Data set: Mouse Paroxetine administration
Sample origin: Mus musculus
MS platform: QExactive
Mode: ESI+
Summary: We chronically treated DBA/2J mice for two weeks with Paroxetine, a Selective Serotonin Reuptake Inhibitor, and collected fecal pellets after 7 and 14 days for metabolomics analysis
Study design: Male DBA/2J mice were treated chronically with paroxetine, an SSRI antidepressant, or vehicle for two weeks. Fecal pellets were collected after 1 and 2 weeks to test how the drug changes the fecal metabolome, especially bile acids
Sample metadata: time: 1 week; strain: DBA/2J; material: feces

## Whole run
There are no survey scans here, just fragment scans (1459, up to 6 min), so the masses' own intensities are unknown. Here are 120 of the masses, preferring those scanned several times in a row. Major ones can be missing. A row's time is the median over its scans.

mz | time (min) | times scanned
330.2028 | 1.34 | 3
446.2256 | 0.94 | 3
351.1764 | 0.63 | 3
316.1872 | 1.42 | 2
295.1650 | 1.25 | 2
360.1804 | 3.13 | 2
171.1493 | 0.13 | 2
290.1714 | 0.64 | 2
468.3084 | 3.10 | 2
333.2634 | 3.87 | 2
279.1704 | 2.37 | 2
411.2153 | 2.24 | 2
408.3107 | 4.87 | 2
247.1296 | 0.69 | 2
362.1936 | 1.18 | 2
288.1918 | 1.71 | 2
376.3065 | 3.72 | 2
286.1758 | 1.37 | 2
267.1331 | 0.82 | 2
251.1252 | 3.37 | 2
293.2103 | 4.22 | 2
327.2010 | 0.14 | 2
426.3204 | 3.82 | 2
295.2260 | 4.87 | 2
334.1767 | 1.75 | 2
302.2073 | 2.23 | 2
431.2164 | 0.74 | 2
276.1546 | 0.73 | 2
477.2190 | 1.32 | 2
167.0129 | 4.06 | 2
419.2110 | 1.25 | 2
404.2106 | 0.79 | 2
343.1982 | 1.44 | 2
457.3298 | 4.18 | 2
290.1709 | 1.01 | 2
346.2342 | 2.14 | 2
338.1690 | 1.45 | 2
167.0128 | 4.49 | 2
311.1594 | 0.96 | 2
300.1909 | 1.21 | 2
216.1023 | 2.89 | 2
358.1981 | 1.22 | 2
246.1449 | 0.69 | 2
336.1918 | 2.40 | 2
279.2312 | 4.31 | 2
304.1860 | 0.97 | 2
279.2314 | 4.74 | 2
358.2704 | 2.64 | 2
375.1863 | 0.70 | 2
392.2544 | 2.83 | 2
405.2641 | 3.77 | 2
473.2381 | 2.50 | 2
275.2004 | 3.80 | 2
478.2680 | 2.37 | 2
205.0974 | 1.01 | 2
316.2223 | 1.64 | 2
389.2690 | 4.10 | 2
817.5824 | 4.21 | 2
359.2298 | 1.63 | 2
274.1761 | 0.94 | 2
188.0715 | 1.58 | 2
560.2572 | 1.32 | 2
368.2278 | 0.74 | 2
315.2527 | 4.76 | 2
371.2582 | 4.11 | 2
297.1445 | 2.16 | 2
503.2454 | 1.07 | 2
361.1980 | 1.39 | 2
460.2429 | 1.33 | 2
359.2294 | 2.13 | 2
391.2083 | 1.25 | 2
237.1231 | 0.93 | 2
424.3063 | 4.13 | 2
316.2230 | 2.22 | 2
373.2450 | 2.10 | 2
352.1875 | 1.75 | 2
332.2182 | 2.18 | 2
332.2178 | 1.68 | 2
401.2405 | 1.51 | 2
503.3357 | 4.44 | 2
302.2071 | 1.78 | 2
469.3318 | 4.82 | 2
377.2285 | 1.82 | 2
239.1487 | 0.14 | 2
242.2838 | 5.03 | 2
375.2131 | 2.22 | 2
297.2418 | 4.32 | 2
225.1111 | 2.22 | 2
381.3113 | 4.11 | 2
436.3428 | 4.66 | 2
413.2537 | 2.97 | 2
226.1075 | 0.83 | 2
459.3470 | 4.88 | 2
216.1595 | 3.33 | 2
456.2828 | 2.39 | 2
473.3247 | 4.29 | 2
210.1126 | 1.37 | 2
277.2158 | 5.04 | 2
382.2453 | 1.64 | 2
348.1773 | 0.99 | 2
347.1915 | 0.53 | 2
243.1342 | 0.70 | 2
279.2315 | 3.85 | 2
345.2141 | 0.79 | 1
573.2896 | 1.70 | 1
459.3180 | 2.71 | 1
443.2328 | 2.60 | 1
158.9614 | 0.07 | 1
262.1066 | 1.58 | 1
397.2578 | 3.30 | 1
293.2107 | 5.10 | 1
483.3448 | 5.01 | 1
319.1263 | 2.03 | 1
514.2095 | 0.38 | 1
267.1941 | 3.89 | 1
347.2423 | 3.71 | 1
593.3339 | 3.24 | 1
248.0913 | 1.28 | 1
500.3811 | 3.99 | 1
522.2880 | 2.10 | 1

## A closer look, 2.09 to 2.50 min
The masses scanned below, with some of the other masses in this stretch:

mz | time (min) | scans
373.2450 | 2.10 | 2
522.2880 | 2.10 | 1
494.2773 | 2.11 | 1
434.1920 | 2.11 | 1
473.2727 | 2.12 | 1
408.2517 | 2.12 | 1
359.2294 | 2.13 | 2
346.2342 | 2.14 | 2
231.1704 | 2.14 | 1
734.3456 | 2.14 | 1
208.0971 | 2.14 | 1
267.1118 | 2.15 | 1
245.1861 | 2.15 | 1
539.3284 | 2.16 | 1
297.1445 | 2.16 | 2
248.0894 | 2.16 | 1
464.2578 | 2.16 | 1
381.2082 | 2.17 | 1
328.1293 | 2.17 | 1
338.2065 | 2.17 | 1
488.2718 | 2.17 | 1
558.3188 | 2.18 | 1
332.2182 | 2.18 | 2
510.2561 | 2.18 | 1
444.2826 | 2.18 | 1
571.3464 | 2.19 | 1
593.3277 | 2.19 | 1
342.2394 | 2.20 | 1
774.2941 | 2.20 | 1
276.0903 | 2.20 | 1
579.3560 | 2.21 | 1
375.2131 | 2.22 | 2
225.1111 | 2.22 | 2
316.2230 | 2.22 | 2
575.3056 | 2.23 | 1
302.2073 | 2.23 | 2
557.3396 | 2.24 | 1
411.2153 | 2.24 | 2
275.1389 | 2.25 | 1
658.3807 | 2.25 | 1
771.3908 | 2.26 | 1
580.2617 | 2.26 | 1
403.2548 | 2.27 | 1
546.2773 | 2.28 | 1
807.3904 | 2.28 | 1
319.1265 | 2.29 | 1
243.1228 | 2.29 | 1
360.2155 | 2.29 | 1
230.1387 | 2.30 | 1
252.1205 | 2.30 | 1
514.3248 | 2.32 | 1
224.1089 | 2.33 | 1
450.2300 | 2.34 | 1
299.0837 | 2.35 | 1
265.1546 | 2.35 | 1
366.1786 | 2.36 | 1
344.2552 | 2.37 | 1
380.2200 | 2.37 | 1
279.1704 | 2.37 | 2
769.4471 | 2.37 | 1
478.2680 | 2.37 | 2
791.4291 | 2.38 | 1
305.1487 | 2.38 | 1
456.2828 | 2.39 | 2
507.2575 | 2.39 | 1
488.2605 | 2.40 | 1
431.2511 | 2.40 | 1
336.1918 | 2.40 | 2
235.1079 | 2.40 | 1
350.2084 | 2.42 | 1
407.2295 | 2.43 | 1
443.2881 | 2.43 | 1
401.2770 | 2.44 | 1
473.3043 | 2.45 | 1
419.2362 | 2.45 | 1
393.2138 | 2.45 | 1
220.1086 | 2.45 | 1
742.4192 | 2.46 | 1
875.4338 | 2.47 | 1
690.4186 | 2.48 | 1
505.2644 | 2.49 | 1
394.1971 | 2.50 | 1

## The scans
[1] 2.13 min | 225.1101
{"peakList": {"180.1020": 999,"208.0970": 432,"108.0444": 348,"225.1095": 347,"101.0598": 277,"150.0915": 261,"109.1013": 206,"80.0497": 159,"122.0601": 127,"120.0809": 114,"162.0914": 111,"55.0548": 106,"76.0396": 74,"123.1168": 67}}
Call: Small ions: 123.1168 C9H15+, 120.0809 C8H10N+, 109.1013 C8H13+, 80.0497 C5H6N+, 76.0396 C2H6NO2+, 55.0548 C4H7+.

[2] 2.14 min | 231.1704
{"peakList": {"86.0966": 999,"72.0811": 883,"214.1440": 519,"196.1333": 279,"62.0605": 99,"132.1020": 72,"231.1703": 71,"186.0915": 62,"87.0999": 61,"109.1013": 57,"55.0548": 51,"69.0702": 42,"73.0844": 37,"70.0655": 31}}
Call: Likely formula C11H22N2O3 ([M+H]+, ion C11H23N2O3+). Estimated probability 1.00.
Peak assignments: m/z 55.0548 C4H7+; m/z 62.0605 C2H8NO+; m/z 69.0702 C5H9+; m/z 72.0811 C4H10N+; m/z 86.0966 C5H12N+; m/z 109.1013 C8H13+; m/z 132.1020 C6H14NO2+; m/z 196.1333 C11H18NO2+; m/z 214.1440 C11H20NO3+; m/z 231.1703 precursor
Possible structures for C11H22N2O3 [M+H]+ (probability): Valylleucine, CC(C)CC(NC(=O)C(N)C(C)C)C(=O)O, p=0.17; ValylIsoleucine, CCC(C)C(NC(=O)C(N)C(C)C)C(=O)O, p=0.11; none of these, p=0.72

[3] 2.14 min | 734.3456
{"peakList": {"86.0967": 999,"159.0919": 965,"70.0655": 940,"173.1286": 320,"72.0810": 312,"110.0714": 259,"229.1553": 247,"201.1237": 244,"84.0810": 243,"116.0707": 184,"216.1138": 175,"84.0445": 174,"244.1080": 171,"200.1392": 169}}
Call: Small ions: 159.0919 C10H11N2+, 116.0707 C5H10NO2+, 86.0967 C5H12N+, 84.0810 C5H10N+, 84.0445 C4H6NO+, 72.0810 C4H10N+, 70.0655 C4H8N+. Commonly read as 159.0919 (tryptophan immonium), 86.0967 (leucine or isoleucine immonium), 84.0810 (lysine or pipecolate immonium), though other structures fit.

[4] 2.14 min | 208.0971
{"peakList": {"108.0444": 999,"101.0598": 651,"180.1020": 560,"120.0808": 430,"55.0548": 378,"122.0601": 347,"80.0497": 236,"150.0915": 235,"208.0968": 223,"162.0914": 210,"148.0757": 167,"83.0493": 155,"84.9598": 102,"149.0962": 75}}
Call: Composition C11H14NO3+; not identified further. Estimated probability 0.99.
Peak assignments: m/z 55.0548 C4H7+; m/z 80.0497 C5H6N+; m/z 83.0493 C5H7O+; m/z 101.0598 C5H9O2+; m/z 108.0444 C6H6NO+; m/z 120.0808 C8H10N+; m/z 122.0601 C7H8NO+; m/z 148.0757 C9H10NO+; m/z 149.0962 C10H13O+; m/z 150.0915 C9H12NO+; m/z 162.0914 C10H12NO+; m/z 180.1020 C10H14NO2+; m/z 208.0968 precursor

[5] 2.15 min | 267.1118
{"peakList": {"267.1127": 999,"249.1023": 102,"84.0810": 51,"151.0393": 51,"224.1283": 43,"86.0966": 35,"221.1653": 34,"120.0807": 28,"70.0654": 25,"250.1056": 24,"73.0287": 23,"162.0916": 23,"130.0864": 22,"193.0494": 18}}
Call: Mass differences fit H2O to 249.1023. Small ions: 120.0807 C8H10N+, 86.0966 C5H12N+, 84.0810 C5H10N+, 73.0287 C3H5O2+, 70.0654 C4H8N+. Commonly read as 120.0807 (phenylalanine immonium), 86.0966 (leucine or isoleucine immonium), 84.0810 (lysine or pipecolate immonium), though other structures fit.

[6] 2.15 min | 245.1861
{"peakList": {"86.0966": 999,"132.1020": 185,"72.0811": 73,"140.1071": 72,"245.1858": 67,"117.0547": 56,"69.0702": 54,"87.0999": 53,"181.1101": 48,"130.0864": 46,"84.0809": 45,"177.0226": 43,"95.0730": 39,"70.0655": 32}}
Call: Likely formula C12H24N2O3 ([M+H]+, ion C12H25N2O3+). Estimated probability 0.93.
Peak assignments: m/z 69.0702 C5H9+; m/z 72.0811 C4H10N+; m/z 84.0809 C5H10N+; m/z 86.0966 C5H12N+; m/z 117.0547 C5H9O3+; m/z 130.0864 C6H12NO2+; m/z 132.1020 C6H14NO2+; m/z 140.1071 C8H14NO+; m/z 245.1858 precursor
Possible structures for C12H24N2O3 [M+H]+ (probability): Isoleucylisoleucine, CCC(C)C(N)C(=O)NC(C(=O)O)C(C)CC, p=0.06; Leucylleucine, CC(C)CC(N)C(=O)NC(CC(C)C)C(=O)O, p=0.05; H-Leu-Ile-OH, CCC(C)C(NC(=O)C(N)CC(C)C)C(=O)O, p=0.05; H-Ile-Leu-OH, CCC(C)C(N)C(=O)NC(CC(C)C)C(=O)O, p=0.04; none of these, p=0.80

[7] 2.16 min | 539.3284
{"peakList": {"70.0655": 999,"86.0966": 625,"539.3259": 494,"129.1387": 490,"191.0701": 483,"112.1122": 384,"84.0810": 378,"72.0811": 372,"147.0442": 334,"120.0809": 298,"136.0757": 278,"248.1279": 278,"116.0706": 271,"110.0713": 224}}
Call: Small ions: 129.1387 C7H17N2+, 120.0809 C8H10N+, 116.0706 C5H10NO2+, 112.1122 C7H14N+, 86.0966 C5H12N+, 84.0810 C5H10N+, 72.0811 C4H10N+, 70.0655 C4H8N+. Commonly read as 120.0809 (phenylalanine immonium), 86.0966 (leucine or isoleucine immonium), 84.0810 (lysine or pipecolate immonium), though other structures fit.

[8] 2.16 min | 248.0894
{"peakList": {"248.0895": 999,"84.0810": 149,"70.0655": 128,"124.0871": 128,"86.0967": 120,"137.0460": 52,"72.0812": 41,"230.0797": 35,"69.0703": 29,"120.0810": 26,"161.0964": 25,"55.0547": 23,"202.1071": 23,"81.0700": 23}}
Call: Best ion formula, uncertain: C11H15NNaO4+. Estimated probability 0.70.
Peak assignments: m/z 55.0547 C4H7+; m/z 69.0703 C5H9+; m/z 70.0655 C4H8N+; m/z 72.0812 C4H10N+; m/z 81.0700 C6H9+; m/z 84.0810 C5H10N+; m/z 86.0967 C5H12N+; m/z 120.0810 C8H10N+; m/z 161.0964 C11H13O+; m/z 230.0797 C11H13NNaO3+; m/z 248.0895 precursor

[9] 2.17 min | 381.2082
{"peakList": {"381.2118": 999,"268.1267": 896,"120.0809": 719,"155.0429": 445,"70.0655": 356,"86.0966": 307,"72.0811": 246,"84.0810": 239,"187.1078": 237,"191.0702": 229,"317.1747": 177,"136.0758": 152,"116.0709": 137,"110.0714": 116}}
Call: Tentatively Leu-Asn-Ile, CCC(C)C(NC(=O)C(CC(N)=O)NC(=O)C(N)CC(C)C)C(=O)O or a related isomer (C16H30N4O5, [M+Na]+). Estimated probability 0.50.
Peak assignments: m/z 70.0655 C4H8N+; m/z 72.0811 C4H10N+; m/z 84.0810 C5H10N+; m/z 86.0966 C5H12N+; m/z 110.0714 C5H8N3+; m/z 116.0709 C5H10NO2+; m/z 120.0809 C8H10N+; m/z 136.0758 C8H10NO+; m/z 155.0429 C4H8N2NaO3+; m/z 187.1078 C8H15N2O3+; m/z 191.0702 C11H11O3+; m/z 268.1267 C10H19N3NaO4+; m/z 381.2118 precursor

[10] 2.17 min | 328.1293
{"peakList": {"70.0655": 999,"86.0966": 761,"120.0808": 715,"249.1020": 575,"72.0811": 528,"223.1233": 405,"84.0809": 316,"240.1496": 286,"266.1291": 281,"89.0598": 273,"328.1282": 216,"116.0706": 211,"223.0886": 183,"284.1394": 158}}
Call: Best ion formula, uncertain: C17H18N3O4+. Estimated probability 0.57.
Peak assignments: m/z 70.0655 C4H8N+; m/z 72.0811 C4H10N+; m/z 84.0809 C5H10N+; m/z 86.0966 C5H12N+; m/z 116.0706 C5H10NO2+; m/z 120.0808 C8H10N+; m/z 223.1233 C15H15N2+; m/z 240.1496 C15H18N3+; m/z 249.1020 C16H13N2O+; m/z 266.1291 C16H16N3O+; m/z 284.1394 C16H18N3O2+; m/z 328.1282 precursor

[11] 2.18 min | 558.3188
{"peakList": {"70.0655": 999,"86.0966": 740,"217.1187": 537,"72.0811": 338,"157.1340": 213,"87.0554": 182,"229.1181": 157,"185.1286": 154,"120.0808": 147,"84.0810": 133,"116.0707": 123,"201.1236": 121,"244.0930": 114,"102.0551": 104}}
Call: Small ions: 157.1340 C8H17N2O+, 120.0808 C8H10N+, 116.0707 C5H10NO2+, 102.0551 C4H8NO2+, 87.0554 C3H7N2O+, 86.0966 C5H12N+, 84.0810 C5H10N+, 72.0811 C4H10N+, 70.0655 C4H8N+. Commonly read as 86.0966 (leucine or isoleucine immonium), 70.0655 (proline immonium), though other structures fit.

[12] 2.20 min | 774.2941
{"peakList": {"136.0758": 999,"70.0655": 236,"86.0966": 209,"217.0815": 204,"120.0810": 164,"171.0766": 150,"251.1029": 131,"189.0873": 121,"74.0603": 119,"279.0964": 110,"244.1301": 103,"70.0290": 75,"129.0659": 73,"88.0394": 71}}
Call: Small ions: 171.0766 C7H11N2O3+, 129.0659 C5H9N2O2+, 120.0810 C8H10N+, 88.0394 C3H6NO2+, 86.0966 C5H12N+, 74.0603 C3H8NO+, 70.0655 C4H8N+, 70.0290 C3H4NO+. Commonly read as 120.0810 (phenylalanine immonium), 86.0966 (leucine or isoleucine immonium), 70.0655 (proline immonium), though other structures fit.

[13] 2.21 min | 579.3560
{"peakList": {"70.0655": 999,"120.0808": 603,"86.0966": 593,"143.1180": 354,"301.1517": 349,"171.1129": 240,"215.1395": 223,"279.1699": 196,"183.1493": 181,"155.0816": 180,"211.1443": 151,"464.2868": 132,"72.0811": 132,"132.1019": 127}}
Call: Small ions: 120.0808 C8H10N+, 86.0966 C5H12N+, 72.0811 C4H10N+, 70.0655 C4H8N+. Commonly read as 120.0808 (phenylalanine immonium), 86.0966 (leucine or isoleucine immonium), 70.0655 (proline immonium), though other structures fit.

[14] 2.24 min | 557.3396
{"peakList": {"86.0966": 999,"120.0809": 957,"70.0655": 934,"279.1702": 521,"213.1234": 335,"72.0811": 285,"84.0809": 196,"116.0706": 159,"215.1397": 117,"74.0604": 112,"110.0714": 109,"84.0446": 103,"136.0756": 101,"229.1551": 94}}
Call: Small ions: 120.0809 C8H10N+, 116.0706 C5H10NO2+, 86.0966 C5H12N+, 84.0809 C5H10N+, 84.0446 C4H6NO+, 74.0604 C3H8NO+, 72.0811 C4H10N+, 70.0655 C4H8N+. Commonly read as 120.0809 (phenylalanine immonium), 86.0966 (leucine or isoleucine immonium), 84.0809 (lysine or pipecolate immonium), though other structures fit.

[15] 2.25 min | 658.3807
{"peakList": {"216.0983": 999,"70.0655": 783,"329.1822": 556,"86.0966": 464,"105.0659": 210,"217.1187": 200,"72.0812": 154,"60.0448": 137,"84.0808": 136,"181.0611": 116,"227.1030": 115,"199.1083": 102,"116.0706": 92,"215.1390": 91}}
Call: Small ions: 116.0706 C5H10NO2+, 105.0659 C3H9N2O2+, 86.0966 C5H12N+, 84.0808 C5H10N+, 72.0812 C4H10N+, 70.0655 C4H8N+, 60.0448 C2H6NO+. Commonly read as 86.0966 (leucine or isoleucine immonium), 70.0655 (proline immonium), though other structures fit.

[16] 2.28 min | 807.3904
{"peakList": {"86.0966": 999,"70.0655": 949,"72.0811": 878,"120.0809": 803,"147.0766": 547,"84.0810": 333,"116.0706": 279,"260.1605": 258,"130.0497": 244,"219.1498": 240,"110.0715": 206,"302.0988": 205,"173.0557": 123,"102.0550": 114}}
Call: Likely formula C36H54N8O13 ([M+H]+, ion C36H55N8O13+). Estimated probability 0.91.
Peak assignments: m/z 70.0655 C4H8N+; m/z 72.0811 C4H10N+; m/z 84.0810 C5H10N+; m/z 86.0966 C5H12N+; m/z 102.0550 C4H8NO2+; m/z 110.0715 C5H8N3+; m/z 116.0706 C5H10NO2+; m/z 120.0809 C8H10N+; m/z 130.0497 C5H8NO3+; m/z 147.0766 C5H11N2O3+; m/z 173.0557 C6H9N2O4+; m/z 219.1498 C13H19N2O+

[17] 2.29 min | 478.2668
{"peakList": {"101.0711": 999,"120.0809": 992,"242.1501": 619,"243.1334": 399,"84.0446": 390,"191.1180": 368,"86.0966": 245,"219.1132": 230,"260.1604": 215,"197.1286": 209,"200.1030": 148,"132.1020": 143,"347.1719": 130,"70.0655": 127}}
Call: Likely formula C23H35N5O6 ([M+H]+, ion C23H36N5O6+). Estimated probability 0.92.
Peak assignments: m/z 70.0655 C4H8N+; m/z 84.0446 C4H6NO+; m/z 86.0966 C5H12N+; m/z 101.0711 C4H9N2O+; m/z 120.0809 C8H10N+; m/z 132.1020 C6H14NO2+; m/z 191.1180 C11H15N2O+; m/z 197.1286 C10H17N2O2+; m/z 200.1030 C8H14N3O3+; m/z 219.1132 C12H15N2O2+; m/z 242.1501 C11H20N3O3+; m/z 243.1334 C11H19N2O4+; m/z 260.1604 C11H22N3O4+; m/z 347.1719 C17H23N4O4+
Possible structures for C23H35N5O6 [M+H]+ (probability): CC(C)CC(NC(=O)C(CCC(N)=O)NC(=O)C(C)NC(=O)C(N)Cc1ccccc1)C(=O)O (in silico), p=0.13; none of these, p=0.87

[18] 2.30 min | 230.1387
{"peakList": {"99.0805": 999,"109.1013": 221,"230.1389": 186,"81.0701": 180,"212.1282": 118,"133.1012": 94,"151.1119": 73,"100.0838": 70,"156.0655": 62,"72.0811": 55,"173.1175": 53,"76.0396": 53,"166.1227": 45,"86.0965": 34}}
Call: Composition C11H20NO4+; not identified further. Estimated probability 1.00.
Peak assignments: m/z 72.0811 C4H10N+; m/z 76.0396 C2H6NO2+; m/z 81.0701 C6H9+; m/z 99.0805 C6H11O+; m/z 109.1013 C8H13+; m/z 133.1012 C10H13+; m/z 151.1119 C10H15O+; m/z 156.0655 C7H10NO3+; m/z 166.1227 C10H16NO+; m/z 173.1175 C9H17O3+; m/z 212.1282 C11H18NO3+; m/z 230.1389 precursor

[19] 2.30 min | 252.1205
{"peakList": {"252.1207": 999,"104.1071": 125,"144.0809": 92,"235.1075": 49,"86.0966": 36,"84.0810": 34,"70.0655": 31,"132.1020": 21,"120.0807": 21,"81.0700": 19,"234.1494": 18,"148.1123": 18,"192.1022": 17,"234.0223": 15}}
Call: Composition C11H19NNaO4+; not identified further. Estimated probability 0.98. Class: Carboxylic acids and derivatives. Another ion of the same compound would help confirm this.
Peak assignments: m/z 70.0655 C4H8N+; m/z 81.0700 C6H9+; m/z 84.0810 C5H10N+; m/z 86.0966 C5H12N+; m/z 104.1071 C5H14NO+; m/z 120.0807 C8H10N+; m/z 132.1020 C6H14NO2+; m/z 144.0809 C10H10N+; m/z 148.1123 C10H14N+; m/z 192.1022 C11H14NO2+; m/z 252.1207 precursor

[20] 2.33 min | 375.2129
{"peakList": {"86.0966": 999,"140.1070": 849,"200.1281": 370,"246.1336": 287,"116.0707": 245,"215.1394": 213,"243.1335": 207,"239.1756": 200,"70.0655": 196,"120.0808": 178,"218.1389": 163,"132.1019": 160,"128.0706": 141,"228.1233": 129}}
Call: Small ions: 120.0808 C8H10N+, 116.0707 C5H10NO2+, 86.0966 C5H12N+, 70.0655 C4H8N+. Commonly read as 120.0808 (phenylalanine immonium), 86.0966 (leucine or isoleucine immonium), 70.0655 (proline immonium), though other structures fit. Tentative formulas, best first: C17H31N2O7+, score 0.43.

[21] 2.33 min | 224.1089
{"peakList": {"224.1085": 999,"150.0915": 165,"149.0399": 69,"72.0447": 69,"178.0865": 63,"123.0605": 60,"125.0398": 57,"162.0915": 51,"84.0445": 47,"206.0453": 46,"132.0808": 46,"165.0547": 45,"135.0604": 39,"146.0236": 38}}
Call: Small ions: 132.0808 C9H10N+, 84.0445 C4H6NO+, 72.0447 C3H6NO+. Commonly read as 84.0445 (glutamate or glutamine fragment), though other structures fit. Tentative formulas, best first: C12H15FNO2+, score 0.11.

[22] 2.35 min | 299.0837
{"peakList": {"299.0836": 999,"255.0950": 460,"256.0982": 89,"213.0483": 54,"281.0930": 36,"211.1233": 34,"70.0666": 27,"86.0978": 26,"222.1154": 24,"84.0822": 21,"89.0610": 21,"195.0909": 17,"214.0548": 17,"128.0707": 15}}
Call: Mass differences fit CO2 to 255.0950. Tentative formulas, best first: C16H15N2O2S+, score 0.11.

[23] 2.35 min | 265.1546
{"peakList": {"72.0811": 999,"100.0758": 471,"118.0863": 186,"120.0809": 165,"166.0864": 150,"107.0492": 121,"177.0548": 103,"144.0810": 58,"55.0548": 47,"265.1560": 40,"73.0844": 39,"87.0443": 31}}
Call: Likely formula C14H20N2O3 ([M+H]+, ion C14H21N2O3+). Estimated probability 0.98.
Peak assignments: m/z 55.0548 C4H7+; m/z 72.0811 C4H10N+; m/z 100.0758 C5H10NO+; m/z 107.0492 C7H7O+; m/z 118.0863 C5H12NO2+; m/z 120.0809 C8H10N+; m/z 144.0810 C10H10N+; m/z 166.0864 C9H12NO2+; m/z 177.0548 C10H9O3+; m/z 265.1560 precursor
Possible structures for C14H20N2O3 [M+H]+ (probability): Valylphenylalanine, CC(C)C(N)C(=O)NC(Cc1ccccc1)C(=O)O, p=0.39; none of these, p=0.61

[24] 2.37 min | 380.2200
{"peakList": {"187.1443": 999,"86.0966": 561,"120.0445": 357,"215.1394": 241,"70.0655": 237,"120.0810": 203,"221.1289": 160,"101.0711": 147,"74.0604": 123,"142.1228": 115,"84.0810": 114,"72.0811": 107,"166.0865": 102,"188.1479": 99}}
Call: Likely formula C19H29N3O5 ([M+H]+, ion C19H30N3O5+). Estimated probability 0.96.
Peak assignments: m/z 70.0655 C4H8N+; m/z 72.0811 C4H10N+; m/z 74.0604 C3H8NO+; m/z 84.0810 C5H10N+; m/z 86.0966 C5H12N+; m/z 101.0711 C4H9N2O+; m/z 120.0445 C7H6NO+; m/z 120.0810 C8H10N+; m/z 142.1228 C8H16NO+; m/z 166.0865 C9H12NO2+; m/z 187.1443 C9H19N2O2+; m/z 215.1394 C10H19N2O3+; m/z 221.1289 C12H17N2O2+
Possible structures for C19H29N3O5 [M+H]+ (probability): Thr-Ile-Phe, CCC(C)C(NC(=O)C(N)C(C)O)C(=O)NC(Cc1ccccc1)C(=O)O, p=0.44; Thr-Leu-Phe, CC(C)CC(NC(=O)C(N)C(C)O)C(=O)NC(Cc1ccccc1)C(=O)O, p=0.07; none of these, p=0.49

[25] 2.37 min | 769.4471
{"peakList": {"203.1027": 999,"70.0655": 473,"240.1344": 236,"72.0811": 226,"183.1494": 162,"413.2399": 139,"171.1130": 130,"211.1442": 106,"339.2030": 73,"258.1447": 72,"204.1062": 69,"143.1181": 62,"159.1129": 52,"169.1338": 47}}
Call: Likely formula C35H60N8O11 ([M+H]+, ion C35H61N8O11+). Estimated probability 0.92.
Peak assignments: m/z 70.0655 C4H8N+; m/z 72.0811 C4H10N+; m/z 143.1181 C7H15N2O+; m/z 159.1129 C7H15N2O2+; m/z 169.1338 C9H17N2O+; m/z 171.1130 C8H15N2O2+; m/z 183.1494 C10H19N2O+; m/z 203.1027 C8H15N2O4+; m/z 211.1442 C11H19N2O2+; m/z 240.1344 C11H18N3O3+; m/z 258.1447 C11H20N3O4+

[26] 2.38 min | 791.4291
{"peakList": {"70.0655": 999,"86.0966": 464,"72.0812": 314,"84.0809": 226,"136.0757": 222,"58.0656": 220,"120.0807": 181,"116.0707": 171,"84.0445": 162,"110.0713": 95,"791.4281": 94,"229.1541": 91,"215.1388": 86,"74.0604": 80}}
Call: Comes out with scan 25, and the two masses fit one molecule, C35H60N8O11, as [M+H]+ there and [M+Na]+ here. That would make the ion C35H60N8NaO11+.
Peak assignments: m/z 58.0656 C3H8N+; m/z 70.0655 C4H8N+; m/z 72.0812 C4H10N+; m/z 74.0604 C3H8NO+; m/z 84.0445 C4H6NO+; m/z 84.0809 C5H10N+; m/z 86.0966 C5H12N+; m/z 110.0713 C5H8N3+; m/z 116.0707 C5H10NO2+; m/z 120.0807 C8H10N+; m/z 136.0757 C8H10NO+; m/z 215.1388 C10H19N2O3+; m/z 229.1541 C11H21N2O3+; m/z 791.4281 precursor

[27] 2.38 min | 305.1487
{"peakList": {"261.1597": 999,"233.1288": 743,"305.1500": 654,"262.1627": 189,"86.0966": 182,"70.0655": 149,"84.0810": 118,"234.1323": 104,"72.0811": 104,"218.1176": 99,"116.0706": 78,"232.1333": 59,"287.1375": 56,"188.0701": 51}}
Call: Best ion formula, uncertain: C16H21N2O4+. The call may need more than this one scan. Estimated probability 0.51.
Peak assignments: m/z 70.0655 C4H8N+; m/z 72.0811 C4H10N+; m/z 84.0810 C5H10N+; m/z 86.0966 C5H12N+; m/z 116.0706 C5H10NO2+; m/z 188.0701 C11H10NO2+; m/z 218.1176 C13H16NO2+; m/z 232.1333 C14H18NO2+; m/z 233.1288 C13H17N2O2+; m/z 261.1597 C15H21N2O2+; m/z 287.1375 C16H19N2O3+; m/z 305.1500 precursor

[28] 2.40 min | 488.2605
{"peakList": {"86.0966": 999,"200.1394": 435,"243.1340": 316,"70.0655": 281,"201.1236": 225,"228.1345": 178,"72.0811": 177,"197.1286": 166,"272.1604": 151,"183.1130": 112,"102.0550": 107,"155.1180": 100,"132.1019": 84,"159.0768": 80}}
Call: Small ions: 102.0550 C4H8NO2+, 86.0966 C5H12N+, 72.0811 C4H10N+, 70.0655 C4H8N+. Commonly read as 86.0966 (leucine or isoleucine immonium), 70.0655 (proline immonium), though other structures fit. Tentative formulas, best first: C22H38N3O9+, score 0.13.

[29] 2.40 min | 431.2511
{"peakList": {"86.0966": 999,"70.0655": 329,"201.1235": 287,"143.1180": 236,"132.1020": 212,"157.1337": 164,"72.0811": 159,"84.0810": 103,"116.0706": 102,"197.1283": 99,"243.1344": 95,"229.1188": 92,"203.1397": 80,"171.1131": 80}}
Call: Likely formula C19H34N4O7 ([M+H]+, ion C19H35N4O7+). Estimated probability 0.90.
Peak assignments: m/z 70.0655 C4H8N+; m/z 72.0811 C4H10N+; m/z 84.0810 C5H10N+; m/z 86.0966 C5H12N+; m/z 116.0706 C5H10NO2+; m/z 132.1020 C6H14NO2+; m/z 143.1180 C7H15N2O+; m/z 157.1337 C8H17N2O+; m/z 171.1131 C8H15N2O2+; m/z 197.1283 C10H17N2O2+; m/z 201.1235 C9H17N2O3+; m/z 203.1397 C9H19N2O3+; m/z 229.1188 C10H17N2O4+; m/z 243.1344 C11H19N2O4+

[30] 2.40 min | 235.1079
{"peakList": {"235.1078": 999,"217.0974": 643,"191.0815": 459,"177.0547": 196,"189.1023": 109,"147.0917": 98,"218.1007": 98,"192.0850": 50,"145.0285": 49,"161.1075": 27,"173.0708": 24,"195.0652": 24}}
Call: Composition C12H15N2O3+; not identified further. Estimated probability 1.00.
Peak assignments: m/z 145.0285 C9H5O2+; m/z 147.0917 C9H11N2+; m/z 161.1075 C10H13N2+; m/z 177.0547 C10H9O3+; m/z 189.1023 C11H13N2O+; m/z 191.0815 C10H11N2O2+; m/z 217.0974 C12H13N2O2+; m/z 235.1078 precursor

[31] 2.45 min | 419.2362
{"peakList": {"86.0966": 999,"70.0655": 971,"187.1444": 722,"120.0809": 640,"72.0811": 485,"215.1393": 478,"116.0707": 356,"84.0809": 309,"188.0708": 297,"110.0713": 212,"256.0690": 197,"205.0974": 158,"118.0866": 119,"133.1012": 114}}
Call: Small ions: 133.1012 C10H13+, 120.0809 C8H10N+, 118.0866 C5H12NO2+, 116.0707 C5H10NO2+, 86.0966 C5H12N+, 84.0809 C5H10N+, 72.0811 C4H10N+, 70.0655 C4H8N+. Commonly read as 120.0809 (phenylalanine immonium), 86.0966 (leucine or isoleucine immonium), 84.0809 (lysine or pipecolate immonium), though other structures fit. Tentative formulas, best first: C23H35N2O3S+, score 0.27.

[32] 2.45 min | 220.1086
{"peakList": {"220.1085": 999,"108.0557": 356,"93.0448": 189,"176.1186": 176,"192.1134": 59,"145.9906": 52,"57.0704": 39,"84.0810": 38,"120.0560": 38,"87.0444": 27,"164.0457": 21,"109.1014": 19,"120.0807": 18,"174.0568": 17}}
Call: Best ion formula, uncertain: C11H14N3O2+. Possibly formed in the source. Estimated probability 0.54.
Peak assignments: m/z 57.0704 C4H9+; m/z 84.0810 C5H10N+; m/z 87.0444 C4H7O2+; m/z 93.0448 C5H5N2+; m/z 108.0557 C5H6N3+; m/z 109.1014 C8H13+; m/z 120.0560 C6H6N3+; m/z 120.0807 C8H10N+; m/z 164.0457 C7H6N3O2+; m/z 176.1186 C10H14N3+; m/z 192.1134 C10H14N3O+; m/z 220.1085 precursor

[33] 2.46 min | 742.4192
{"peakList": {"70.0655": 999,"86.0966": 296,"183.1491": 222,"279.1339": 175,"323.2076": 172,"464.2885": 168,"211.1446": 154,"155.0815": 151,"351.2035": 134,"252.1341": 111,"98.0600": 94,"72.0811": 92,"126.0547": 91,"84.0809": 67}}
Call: Small ions: 86.0966 C5H12N+, 84.0809 C5H10N+, 72.0811 C4H10N+, 70.0655 C4H8N+. Commonly read as 86.0966 (leucine or isoleucine immonium), 70.0655 (proline immonium), though other structures fit.

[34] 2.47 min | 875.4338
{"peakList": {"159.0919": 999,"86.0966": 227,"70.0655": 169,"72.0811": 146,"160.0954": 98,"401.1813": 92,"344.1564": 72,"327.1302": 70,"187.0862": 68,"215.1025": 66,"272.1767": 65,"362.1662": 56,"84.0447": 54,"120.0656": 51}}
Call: Small ions: 159.0919 C10H11N2+, 120.0656 C4H10NO3+, 86.0966 C5H12N+, 84.0447 C4H6NO+, 72.0811 C4H10N+, 70.0655 C4H8N+. Commonly read as 159.0919 (tryptophan immonium), 86.0966 (leucine or isoleucine immonium), 70.0655 (proline immonium), though other structures fit.

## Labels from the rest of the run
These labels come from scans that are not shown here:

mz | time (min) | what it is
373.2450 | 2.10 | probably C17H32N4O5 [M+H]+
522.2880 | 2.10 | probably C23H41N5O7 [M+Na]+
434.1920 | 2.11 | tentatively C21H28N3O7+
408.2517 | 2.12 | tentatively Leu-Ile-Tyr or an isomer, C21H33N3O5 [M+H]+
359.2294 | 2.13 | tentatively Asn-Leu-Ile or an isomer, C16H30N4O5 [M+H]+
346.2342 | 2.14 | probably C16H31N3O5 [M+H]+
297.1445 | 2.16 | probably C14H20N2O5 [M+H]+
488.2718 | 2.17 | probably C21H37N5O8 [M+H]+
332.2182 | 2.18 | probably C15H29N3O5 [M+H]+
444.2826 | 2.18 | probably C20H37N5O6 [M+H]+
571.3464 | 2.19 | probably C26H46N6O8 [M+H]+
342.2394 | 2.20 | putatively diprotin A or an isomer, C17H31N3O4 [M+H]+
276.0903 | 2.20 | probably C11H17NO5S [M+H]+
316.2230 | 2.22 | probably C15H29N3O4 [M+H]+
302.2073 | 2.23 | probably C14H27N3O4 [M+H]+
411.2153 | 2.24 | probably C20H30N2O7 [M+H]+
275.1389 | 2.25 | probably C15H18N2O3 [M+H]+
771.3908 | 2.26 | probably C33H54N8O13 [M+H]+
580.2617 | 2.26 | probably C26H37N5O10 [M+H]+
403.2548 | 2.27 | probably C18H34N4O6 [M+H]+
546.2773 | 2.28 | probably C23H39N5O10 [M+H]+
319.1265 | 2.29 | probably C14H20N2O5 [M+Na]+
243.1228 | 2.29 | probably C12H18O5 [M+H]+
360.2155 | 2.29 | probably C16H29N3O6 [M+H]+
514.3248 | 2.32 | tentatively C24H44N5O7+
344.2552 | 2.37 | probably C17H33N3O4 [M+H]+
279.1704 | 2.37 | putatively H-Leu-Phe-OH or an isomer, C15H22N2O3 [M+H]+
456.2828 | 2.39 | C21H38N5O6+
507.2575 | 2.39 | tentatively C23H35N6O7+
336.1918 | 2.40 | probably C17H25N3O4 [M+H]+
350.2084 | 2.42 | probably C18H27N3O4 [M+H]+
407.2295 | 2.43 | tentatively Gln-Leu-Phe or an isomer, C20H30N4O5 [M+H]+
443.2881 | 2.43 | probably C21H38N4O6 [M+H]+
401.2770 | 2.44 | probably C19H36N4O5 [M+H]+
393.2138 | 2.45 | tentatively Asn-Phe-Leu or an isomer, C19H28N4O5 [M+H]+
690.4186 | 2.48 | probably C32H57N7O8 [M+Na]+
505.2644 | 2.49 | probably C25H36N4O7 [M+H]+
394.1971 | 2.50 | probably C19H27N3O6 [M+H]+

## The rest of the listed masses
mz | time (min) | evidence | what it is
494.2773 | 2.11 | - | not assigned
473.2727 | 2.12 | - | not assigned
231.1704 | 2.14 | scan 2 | probably C11H22N2O3 [M+H]+
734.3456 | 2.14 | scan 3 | not assigned
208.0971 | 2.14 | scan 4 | C11H14NO3+
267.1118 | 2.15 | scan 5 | not assigned
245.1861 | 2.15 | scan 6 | probably C12H24N2O3 [M+H]+
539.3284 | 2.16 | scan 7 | not assigned
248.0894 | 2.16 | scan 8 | tentatively C11H15NNaO4+
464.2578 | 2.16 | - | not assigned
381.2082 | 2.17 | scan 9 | tentatively Leu-Asn-Ile or an isomer, C16H30N4O5 [M+Na]+
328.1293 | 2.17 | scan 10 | tentatively C17H18N3O4+
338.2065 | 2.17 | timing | probably [M+Na]+ of the molecule that gives 316.2230 (C15H29N3O4)
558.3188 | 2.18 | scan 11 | not assigned
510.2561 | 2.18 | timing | probably [M+Na]+ of the molecule that gives 488.2718 (C21H37N5O8)
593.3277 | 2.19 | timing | probably [M+Na]+ of the molecule that gives 571.3464 (C26H46N6O8)
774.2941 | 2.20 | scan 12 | not assigned
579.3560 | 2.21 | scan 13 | not assigned
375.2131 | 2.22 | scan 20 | not assigned
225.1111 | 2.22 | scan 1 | not assigned
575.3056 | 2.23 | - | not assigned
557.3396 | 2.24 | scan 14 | not assigned
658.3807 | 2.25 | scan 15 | not assigned
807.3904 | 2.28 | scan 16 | probably C36H54N8O13 [M+H]+
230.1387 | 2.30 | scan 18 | C11H20NO4+
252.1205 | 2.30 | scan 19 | probably C11H19NNaO4+
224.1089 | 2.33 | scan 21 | not assigned
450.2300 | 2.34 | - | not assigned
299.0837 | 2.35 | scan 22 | not assigned
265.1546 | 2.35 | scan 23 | probably C14H20N2O3 [M+H]+
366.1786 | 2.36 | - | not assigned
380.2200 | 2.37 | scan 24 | probably C19H29N3O5 [M+H]+
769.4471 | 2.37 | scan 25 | probably C35H60N8O11 [M+H]+
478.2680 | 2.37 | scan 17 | probably C23H35N5O6 [M+H]+
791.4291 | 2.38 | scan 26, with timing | probably [M+Na]+ of the molecule that gives 769.4471 (C35H60N8O11)
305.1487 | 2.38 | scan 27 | tentatively C16H21N2O4+
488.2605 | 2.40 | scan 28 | not assigned
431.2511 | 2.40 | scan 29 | probably C19H34N4O7 [M+H]+
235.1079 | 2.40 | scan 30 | C12H15N2O3+
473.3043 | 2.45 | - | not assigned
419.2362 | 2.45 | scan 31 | not assigned
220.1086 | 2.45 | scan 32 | tentatively C11H14N3O2+
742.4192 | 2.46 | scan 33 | not assigned
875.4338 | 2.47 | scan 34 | not assigned

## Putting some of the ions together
- At 2.17 min, 2 masses probably come from one molecule, C21H37N5O8: 488.2718 [M+H]+ and 510.2561 [M+Na]+.
- At 2.19 min, 2 masses probably come from one molecule, C26H46N6O8: 571.3464 [M+H]+ and 593.3277 [M+Na]+.
- At 2.22 min, 2 masses probably come from one molecule, C15H29N3O4: 316.2230 [M+H]+ and 338.2065 [M+Na]+.
- At 2.37 min, 2 masses probably come from one molecule, C35H60N8O11: 769.4471 [M+H]+ and 791.4291 [M+Na]+.